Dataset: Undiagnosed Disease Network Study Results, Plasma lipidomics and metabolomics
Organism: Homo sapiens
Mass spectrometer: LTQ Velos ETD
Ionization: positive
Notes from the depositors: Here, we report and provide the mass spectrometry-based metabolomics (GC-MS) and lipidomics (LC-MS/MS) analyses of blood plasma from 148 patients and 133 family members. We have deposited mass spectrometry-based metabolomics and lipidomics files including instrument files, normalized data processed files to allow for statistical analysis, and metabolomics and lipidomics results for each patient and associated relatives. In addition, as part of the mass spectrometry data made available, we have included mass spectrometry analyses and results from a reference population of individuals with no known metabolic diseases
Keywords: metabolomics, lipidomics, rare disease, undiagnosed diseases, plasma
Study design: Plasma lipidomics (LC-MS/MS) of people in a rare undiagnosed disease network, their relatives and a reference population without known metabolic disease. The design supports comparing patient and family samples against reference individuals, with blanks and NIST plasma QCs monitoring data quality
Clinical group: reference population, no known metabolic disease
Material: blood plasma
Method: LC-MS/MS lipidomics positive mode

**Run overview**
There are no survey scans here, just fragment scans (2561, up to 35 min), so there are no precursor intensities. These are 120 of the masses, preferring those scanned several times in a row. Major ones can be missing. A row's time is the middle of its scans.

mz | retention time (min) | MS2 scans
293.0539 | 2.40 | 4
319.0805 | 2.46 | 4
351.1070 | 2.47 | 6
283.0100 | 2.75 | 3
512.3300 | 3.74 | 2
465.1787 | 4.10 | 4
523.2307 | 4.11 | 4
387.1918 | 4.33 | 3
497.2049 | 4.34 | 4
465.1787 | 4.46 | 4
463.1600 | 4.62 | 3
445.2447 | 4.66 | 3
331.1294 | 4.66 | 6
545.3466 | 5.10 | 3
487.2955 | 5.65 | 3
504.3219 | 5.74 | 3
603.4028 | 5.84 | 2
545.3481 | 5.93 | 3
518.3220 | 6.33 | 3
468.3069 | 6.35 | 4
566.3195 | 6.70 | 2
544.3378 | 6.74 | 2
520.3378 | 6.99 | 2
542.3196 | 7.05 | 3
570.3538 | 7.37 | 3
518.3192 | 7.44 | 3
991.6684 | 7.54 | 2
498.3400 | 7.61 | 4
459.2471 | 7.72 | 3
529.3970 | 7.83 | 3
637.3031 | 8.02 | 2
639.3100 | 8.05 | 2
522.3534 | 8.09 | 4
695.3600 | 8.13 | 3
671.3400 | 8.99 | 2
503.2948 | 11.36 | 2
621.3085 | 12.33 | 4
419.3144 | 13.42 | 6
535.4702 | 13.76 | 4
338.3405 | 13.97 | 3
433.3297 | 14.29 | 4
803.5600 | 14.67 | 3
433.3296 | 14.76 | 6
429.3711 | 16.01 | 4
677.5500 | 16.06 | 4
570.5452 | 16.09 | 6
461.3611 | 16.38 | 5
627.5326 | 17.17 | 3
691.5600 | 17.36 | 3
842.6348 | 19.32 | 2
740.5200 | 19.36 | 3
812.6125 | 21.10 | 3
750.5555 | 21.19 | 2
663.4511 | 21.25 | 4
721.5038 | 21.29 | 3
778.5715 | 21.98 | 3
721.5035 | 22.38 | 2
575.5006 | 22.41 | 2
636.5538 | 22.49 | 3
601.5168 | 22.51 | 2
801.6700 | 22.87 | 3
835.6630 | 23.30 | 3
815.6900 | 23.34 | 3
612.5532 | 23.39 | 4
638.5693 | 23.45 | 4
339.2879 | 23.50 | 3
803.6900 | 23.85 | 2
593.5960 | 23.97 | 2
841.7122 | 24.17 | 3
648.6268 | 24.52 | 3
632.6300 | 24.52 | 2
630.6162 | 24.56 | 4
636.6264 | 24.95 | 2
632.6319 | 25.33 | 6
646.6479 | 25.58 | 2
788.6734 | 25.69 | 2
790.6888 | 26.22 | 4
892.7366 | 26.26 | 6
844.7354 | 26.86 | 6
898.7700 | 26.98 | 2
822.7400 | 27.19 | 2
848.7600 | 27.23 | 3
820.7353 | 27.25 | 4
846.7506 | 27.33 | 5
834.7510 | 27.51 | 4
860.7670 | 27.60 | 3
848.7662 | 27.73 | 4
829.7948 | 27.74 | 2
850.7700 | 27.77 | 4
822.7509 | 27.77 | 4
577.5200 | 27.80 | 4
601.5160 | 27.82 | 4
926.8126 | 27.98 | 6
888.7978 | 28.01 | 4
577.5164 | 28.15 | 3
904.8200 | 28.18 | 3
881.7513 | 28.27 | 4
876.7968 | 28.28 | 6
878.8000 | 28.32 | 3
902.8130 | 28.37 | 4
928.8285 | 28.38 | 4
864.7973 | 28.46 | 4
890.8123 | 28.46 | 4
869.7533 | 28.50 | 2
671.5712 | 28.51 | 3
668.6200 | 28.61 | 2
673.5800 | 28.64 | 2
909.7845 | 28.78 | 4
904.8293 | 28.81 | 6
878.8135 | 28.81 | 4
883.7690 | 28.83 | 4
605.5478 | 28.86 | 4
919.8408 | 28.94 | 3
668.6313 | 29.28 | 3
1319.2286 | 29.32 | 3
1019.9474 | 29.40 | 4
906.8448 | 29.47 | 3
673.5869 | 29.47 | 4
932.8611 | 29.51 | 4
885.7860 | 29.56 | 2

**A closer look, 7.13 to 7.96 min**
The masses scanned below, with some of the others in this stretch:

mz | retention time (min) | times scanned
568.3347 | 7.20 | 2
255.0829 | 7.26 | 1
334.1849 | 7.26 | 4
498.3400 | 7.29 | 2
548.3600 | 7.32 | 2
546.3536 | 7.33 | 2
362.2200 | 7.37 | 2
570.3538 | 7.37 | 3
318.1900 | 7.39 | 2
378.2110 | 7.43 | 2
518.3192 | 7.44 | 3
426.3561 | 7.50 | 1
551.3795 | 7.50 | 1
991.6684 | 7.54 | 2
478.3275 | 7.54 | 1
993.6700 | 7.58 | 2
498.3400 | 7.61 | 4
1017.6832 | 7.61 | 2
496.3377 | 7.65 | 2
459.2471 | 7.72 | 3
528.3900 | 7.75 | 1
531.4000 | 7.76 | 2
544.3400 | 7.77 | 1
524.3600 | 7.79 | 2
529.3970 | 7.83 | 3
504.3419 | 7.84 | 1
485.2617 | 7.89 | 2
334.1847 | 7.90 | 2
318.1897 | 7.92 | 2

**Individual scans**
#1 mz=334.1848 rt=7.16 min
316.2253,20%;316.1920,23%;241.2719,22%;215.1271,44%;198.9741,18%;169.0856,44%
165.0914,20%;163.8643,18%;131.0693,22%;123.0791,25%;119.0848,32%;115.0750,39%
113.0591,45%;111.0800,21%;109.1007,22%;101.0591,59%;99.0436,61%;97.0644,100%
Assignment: Ion C15H28NO7+, likely [M+NH4]+ of C15H24O7; structure open. This scan alone may not settle the call.
Fragment ions: 215.1271 = C11H19O4+; 169.0856 = C9H13O3+; 165.0914 = C10H13O2+; 131.0693 = C6H11O3+; 123.0791 = C8H11O+; 119.0848 = C9H11+; 115.0750 = C6H11O2+; 113.0591 = C6H9O2+; 111.0800 = C7H11O+; 109.1007 = C8H13+; 101.0591 = C5H9O2+; 99.0436 = C5H7O2+; 97.0644 = C6H9O+

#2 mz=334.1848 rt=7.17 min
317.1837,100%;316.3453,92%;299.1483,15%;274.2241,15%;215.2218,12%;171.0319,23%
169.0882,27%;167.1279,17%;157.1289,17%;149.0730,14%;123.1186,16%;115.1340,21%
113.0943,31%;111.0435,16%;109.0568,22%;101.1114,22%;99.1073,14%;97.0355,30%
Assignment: Tentative composition C15H28NO7+. This scan alone may not settle the call.

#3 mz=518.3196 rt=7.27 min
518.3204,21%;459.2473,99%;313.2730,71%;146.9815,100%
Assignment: A weak lead: LPC 16:0, C24H50NO7P, [M+Na]+.
Fragment ions: 518.3204 = C24H50NNaO7P+ precursor; 459.2473 = C21H41NaO7P+ (loss of C3H9N); 313.2730 = C19H37O3+; 146.9815 = C2H5NaO4P+

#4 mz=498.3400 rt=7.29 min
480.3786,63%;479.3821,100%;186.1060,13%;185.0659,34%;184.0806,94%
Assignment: Tentative composition C27H48NO7+. This scan alone may not settle the call. Much of the strong signal is not assigned to this ion.

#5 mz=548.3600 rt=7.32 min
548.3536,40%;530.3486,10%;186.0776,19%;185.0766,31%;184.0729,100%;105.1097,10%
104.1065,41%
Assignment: A weak lead: LPC 20:3, C28H52NO7P, [M+H]+. The selected precursor is its M+2 isotope peak.

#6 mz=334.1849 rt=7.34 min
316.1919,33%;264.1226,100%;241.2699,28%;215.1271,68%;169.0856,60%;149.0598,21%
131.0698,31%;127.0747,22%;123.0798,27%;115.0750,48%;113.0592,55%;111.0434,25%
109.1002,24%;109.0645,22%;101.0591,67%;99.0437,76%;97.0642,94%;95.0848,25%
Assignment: Composition C15H28NO7+; not identified further. This scan alone may not settle the call.
Fragment ions: 264.1226 = C14H18NO4+; 215.1271 = C11H19O4+; 169.0856 = C9H13O3+; 149.0598 = C9H9O2+; 131.0698 = C6H11O3+; 127.0747 = C7H11O2+; 123.0798 = C8H11O+; 115.0750 = C6H11O2+; 113.0592 = C6H9O2+; 111.0434 = C6H7O2+; 109.1002 = C8H13+; 109.0645 = C7H9O+; 101.0591 = C5H9O2+; 99.0437 = C5H7O2+; 97.0642 = C6H9O+; 95.0848 = C7H11+

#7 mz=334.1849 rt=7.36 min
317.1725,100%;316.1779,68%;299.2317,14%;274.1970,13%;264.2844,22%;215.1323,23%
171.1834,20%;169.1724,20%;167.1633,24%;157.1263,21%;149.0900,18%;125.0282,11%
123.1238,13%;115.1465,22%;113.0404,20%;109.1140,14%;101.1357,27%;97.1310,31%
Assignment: Composition C15H28NO7+; not identified further. This scan alone may not settle the call.

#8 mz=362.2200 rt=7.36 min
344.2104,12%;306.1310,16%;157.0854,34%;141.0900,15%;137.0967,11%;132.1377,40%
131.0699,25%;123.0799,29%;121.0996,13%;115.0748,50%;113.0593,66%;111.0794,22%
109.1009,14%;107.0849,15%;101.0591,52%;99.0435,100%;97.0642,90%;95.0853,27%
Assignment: Neutral losses: H2O to 344.2104. Low-mass fragments fit 157.0854 C8H13O3+, 132.1377 C7H18NO+, 131.0699 C6H11O3+, 123.0799 C8H11O+, 115.0748 C6H11O2+, 113.0593 C6H9O2+, 109.1009 C8H13+, 107.0849 C8H11+, 101.0591 C5H9O2+, 99.0435 C5H7O2+, 97.0642 C6H9O+, 95.0853 C7H11+.

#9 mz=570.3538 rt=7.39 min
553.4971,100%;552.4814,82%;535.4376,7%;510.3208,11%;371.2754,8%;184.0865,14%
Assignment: Composition C30H53NO7P+; not identified further. This scan alone may not settle the call. Much of the strong signal is not assigned to this ion.

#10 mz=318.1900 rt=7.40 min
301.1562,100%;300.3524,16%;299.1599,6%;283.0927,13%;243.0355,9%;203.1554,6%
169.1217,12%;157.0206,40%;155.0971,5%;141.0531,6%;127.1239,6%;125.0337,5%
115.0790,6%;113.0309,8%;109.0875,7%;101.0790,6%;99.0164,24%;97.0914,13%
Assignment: Composition C15H28NO6+; not identified further. This scan alone may not settle the call. Much of the strong signal is not assigned to this ion.

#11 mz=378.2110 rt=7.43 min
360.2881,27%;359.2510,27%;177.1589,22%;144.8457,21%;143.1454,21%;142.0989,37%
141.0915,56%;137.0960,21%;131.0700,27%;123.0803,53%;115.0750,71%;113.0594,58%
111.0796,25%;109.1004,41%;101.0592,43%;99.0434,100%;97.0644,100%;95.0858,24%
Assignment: Tentative composition C17H32NO8+. This spectrum alone may not be enough to confirm it.
Fragment ions: 141.0915 = C8H13O2+; 137.0960 = C9H13O+; 131.0700 = C6H11O3+; 123.0803 = C8H11O+; 115.0750 = C6H11O2+; 113.0594 = C6H9O2+; 111.0796 = C7H11O+; 109.1004 = C8H13+; 101.0592 = C5H9O2+; 99.0434 = C5H7O2+; 97.0644 = C6H9O+; 95.0858 = C7H11+

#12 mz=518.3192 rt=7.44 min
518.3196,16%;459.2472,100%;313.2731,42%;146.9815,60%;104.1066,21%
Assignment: A weak lead: LPC 16:0, C24H50NO7P, [M+Na]+.
Fragment ions: 518.3196 = C24H50NNaO7P+ precursor; 459.2472 = C21H41NaO7P+ (loss of C3H9N); 313.2731 = C19H37O3+; 146.9815 = C2H5NaO4P+; 104.1066 = C5H14NO+

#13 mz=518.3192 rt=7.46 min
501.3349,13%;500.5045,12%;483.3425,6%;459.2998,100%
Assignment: Composition C24H50NNaO7P+; not identified further. This scan alone may not settle the call. Much of the strong signal is not assigned to this ion.

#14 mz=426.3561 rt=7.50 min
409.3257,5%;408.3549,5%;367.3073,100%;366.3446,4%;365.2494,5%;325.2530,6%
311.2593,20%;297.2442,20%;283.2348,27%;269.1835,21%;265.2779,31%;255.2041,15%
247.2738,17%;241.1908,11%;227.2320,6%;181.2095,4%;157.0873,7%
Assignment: Tentative composition C25H48NO4+. This scan alone may not settle the call.

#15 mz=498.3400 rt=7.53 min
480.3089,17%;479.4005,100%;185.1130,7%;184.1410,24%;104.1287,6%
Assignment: Tentative composition C27H48NO7+. This scan alone may not settle the call. Much of the strong signal is not assigned to this ion.

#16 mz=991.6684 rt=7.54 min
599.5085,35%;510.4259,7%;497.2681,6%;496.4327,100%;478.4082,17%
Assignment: Composition C48H101N2O14P2+; not identified further. This scan alone may not settle the call.
Fragment ions: 510.4259 = C27H61NO5P+; 496.4327 = C30H58NO4+; 478.4082 = C26H56NO6+

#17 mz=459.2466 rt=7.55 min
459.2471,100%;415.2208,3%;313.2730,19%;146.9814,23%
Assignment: Tentatively C=COP(=O)(O)OCC(O)COC(=O)CCCCCCCCCCCCCCC or a related isomer (C21H41O7P, [M+Na]+). Likely class: Glycerophospholipids.
Ranked candidates for C21H41O7P [M+Na]+: C=COP(=O)(O)OCC(O)COC(=O)CCCCCCCCCCCCCCC, p=0.25; CCCCCCCCCCCCCCCC(=O)OCC(O)COP1(=O)OCCO1 (in silico), p=0.10; not listed, p=0.65
Fragment ions: 459.2471 = C21H41NaO7P+ precursor; 415.2208 = C19H37NaO6P+ (loss of C2H4O); 313.2730 = C19H37O3+; 146.9814 = C2H5NaO4P+

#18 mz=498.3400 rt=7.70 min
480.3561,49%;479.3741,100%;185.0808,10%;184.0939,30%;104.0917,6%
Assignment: Tentative composition C27H48NO7+. This scan alone may not settle the call. Much of the strong signal is not assigned to this ion.

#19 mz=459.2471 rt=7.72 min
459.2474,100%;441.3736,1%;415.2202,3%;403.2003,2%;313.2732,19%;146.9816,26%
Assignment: Tentatively C=COP(=O)(O)OCC(O)COC(=O)CCCCCCCCCCCCCCC or a related isomer (C21H41O7P, [M+Na]+). Likely class: Glycerophospholipids.
Ranked candidates for C21H41O7P [M+Na]+: C=COP(=O)(O)OCC(O)COC(=O)CCCCCCCCCCCCCCC, p=0.25; CCCCCCCCCCCCCCCC(=O)OCC(O)COP1(=O)OCCO1 (in silico), p=0.10; not listed, p=0.65
Fragment ions: 459.2474 = C21H41NaO7P+ precursor; 415.2202 = C19H37NaO6P+ (loss of C2H4O); 313.2732 = C19H37O3+; 146.9816 = C2H5NaO4P+

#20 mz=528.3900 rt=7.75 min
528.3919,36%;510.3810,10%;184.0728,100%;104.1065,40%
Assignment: Neutral losses: H2O to 510.3810. Low-mass fragments fit 104.1065 C5H14NO+. Ranked ion formulas (unconfirmed): C28H55N3O4P+, score 0.14.

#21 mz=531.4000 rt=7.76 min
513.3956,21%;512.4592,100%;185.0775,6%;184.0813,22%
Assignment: Tentative composition C33H55O5+. This scan alone may not settle the call. Much of the strong signal is not assigned to this ion.

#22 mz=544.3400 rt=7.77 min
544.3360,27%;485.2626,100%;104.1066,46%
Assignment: Tentative composition C28H51NO7P+.

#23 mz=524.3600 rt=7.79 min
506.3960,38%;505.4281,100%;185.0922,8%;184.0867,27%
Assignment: Tentative composition C26H53NO7P+. The selected precursor is its M+2 isotope peak.

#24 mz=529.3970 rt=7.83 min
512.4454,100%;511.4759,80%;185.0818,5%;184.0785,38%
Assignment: Tentative composition C32H53N2O4+. This scan alone may not settle the call. Much of the strong signal is not assigned to this ion.

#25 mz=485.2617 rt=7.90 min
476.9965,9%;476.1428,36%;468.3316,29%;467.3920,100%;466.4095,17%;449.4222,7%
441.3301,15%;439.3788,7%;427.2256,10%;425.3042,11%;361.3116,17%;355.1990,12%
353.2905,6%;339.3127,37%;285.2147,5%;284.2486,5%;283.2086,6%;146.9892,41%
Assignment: Composition C23H43NaO7P+; not identified further. This scan alone may not settle the call.

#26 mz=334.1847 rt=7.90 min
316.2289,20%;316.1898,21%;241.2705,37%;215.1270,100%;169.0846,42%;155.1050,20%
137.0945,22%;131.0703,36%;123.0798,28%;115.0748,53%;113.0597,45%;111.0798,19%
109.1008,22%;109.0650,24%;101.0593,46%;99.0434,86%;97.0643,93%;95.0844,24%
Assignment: Ion C15H28NO7+, likely [M+NH4]+ of C15H24O7; structure open. This scan alone may not settle the call.
Fragment ions: 215.1270 = C11H19O4+; 169.0846 = C9H13O3+; 131.0703 = C6H11O3+; 123.0798 = C8H11O+; 115.0748 = C6H11O2+; 113.0597 = C6H9O2+; 111.0798 = C7H11O+; 109.1008 = C8H13+; 109.0650 = C7H9O+; 101.0593 = C5H9O2+; 99.0434 = C5H7O2+; 97.0643 = C6H9O+; 95.0844 = C7H11+

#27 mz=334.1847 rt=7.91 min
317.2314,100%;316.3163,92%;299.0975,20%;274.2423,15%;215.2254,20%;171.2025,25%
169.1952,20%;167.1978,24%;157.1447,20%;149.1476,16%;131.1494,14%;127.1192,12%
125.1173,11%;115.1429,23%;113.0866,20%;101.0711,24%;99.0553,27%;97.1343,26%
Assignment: Composition C15H28NO7+; not identified further. This scan alone may not settle the call. Much of the strong signal is not assigned to this ion.

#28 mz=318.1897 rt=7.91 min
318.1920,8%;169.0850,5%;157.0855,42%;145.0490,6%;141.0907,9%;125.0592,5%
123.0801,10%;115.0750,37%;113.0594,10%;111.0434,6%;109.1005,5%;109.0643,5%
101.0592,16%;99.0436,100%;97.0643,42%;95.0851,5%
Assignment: Ion C15H28NO6+, likely [M+NH4]+ of C15H24O6; structure open.
Ranked candidates for C15H24O6 [M+NH4]+: CC=COC1C(C2COC(C)(C)O2)OC2OC(C)(C)OC21, p=0.11; not listed, p=0.89
Fragment ions: 318.1920 = C15H28NO6+ precursor; 169.0850 = C9H13O3+; 157.0855 = C8H13O3+; 145.0490 = C6H9O4+; 141.0907 = C8H13O2+; 125.0592 = C7H9O2+; 123.0801 = C8H11O+; 115.0750 = C6H11O2+; 113.0594 = C6H9O2+; 111.0434 = C6H7O2+; 109.1005 = C8H13+; 109.0643 = C7H9O+; 101.0592 = C5H9O2+; 99.0436 = C5H7O2+; 97.0643 = C6H9O+; 95.0851 = C7H11+

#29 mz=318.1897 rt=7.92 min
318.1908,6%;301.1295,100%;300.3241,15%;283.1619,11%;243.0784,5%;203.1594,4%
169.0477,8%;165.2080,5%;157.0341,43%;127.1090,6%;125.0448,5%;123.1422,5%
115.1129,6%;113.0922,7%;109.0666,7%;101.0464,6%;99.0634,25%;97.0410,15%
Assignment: Composition C15H28NO6+; not identified further. This scan alone may not settle the call. Much of the strong signal is not assigned to this ion.

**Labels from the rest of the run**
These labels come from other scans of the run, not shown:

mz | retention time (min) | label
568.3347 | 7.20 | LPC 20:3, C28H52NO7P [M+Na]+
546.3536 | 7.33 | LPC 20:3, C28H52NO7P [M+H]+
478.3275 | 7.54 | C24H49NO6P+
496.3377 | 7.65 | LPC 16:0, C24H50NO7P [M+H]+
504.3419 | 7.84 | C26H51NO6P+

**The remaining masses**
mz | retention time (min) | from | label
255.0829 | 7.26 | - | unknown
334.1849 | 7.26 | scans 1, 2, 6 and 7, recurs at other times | probably C15H24O7 [M+NH4]+ (perhaps background, or a peak's tail)
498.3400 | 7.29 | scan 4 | tentatively C27H48NO7+ (the spectrum may be mixed)
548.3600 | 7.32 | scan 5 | perhaps an isotope peak of C28H53NO7P+
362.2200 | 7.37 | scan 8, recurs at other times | unknown (perhaps background, or a peak's tail)
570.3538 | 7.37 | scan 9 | probably C30H53NO7P+ (the spectrum may be mixed)
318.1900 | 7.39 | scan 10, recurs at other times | probably C15H28NO6+ (the spectrum may be mixed) (perhaps background, or a peak's tail)
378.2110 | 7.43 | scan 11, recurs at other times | tentatively C17H32NO8+ (perhaps background, or a peak's tail)
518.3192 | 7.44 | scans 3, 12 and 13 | tentatively LPC 16:0, C24H50NO7P [M+Na]+
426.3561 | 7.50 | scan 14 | tentatively C25H48NO4+
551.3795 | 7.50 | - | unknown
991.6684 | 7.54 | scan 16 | probably C48H101N2O14P2+
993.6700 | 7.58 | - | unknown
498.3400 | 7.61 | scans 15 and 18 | tentatively C27H48NO7+ (the spectrum may be mixed)
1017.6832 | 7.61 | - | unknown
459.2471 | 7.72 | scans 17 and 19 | tentatively C=COP(=O)(O)OCC(O)COC(=O)CCCCCCCCCCCCCCC or an isomer, C21H41O7P [M+Na]+
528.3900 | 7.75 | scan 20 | unknown
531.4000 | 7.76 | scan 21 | tentatively C33H55O5+ (the spectrum may be mixed)
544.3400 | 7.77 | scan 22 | tentatively C28H51NO7P+
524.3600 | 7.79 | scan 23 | perhaps an isotope peak of C26H53NO7P+
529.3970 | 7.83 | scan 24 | tentatively C32H53N2O4+ (the spectrum may be mixed)
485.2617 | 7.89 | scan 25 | probably C23H43NaO7P+
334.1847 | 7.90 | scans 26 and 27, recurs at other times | probably C15H24O7 [M+NH4]+ (perhaps background, or a peak's tail)
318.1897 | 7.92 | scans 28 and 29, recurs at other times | probably C15H24O6 [M+NH4]+ (perhaps background, or a peak's tail)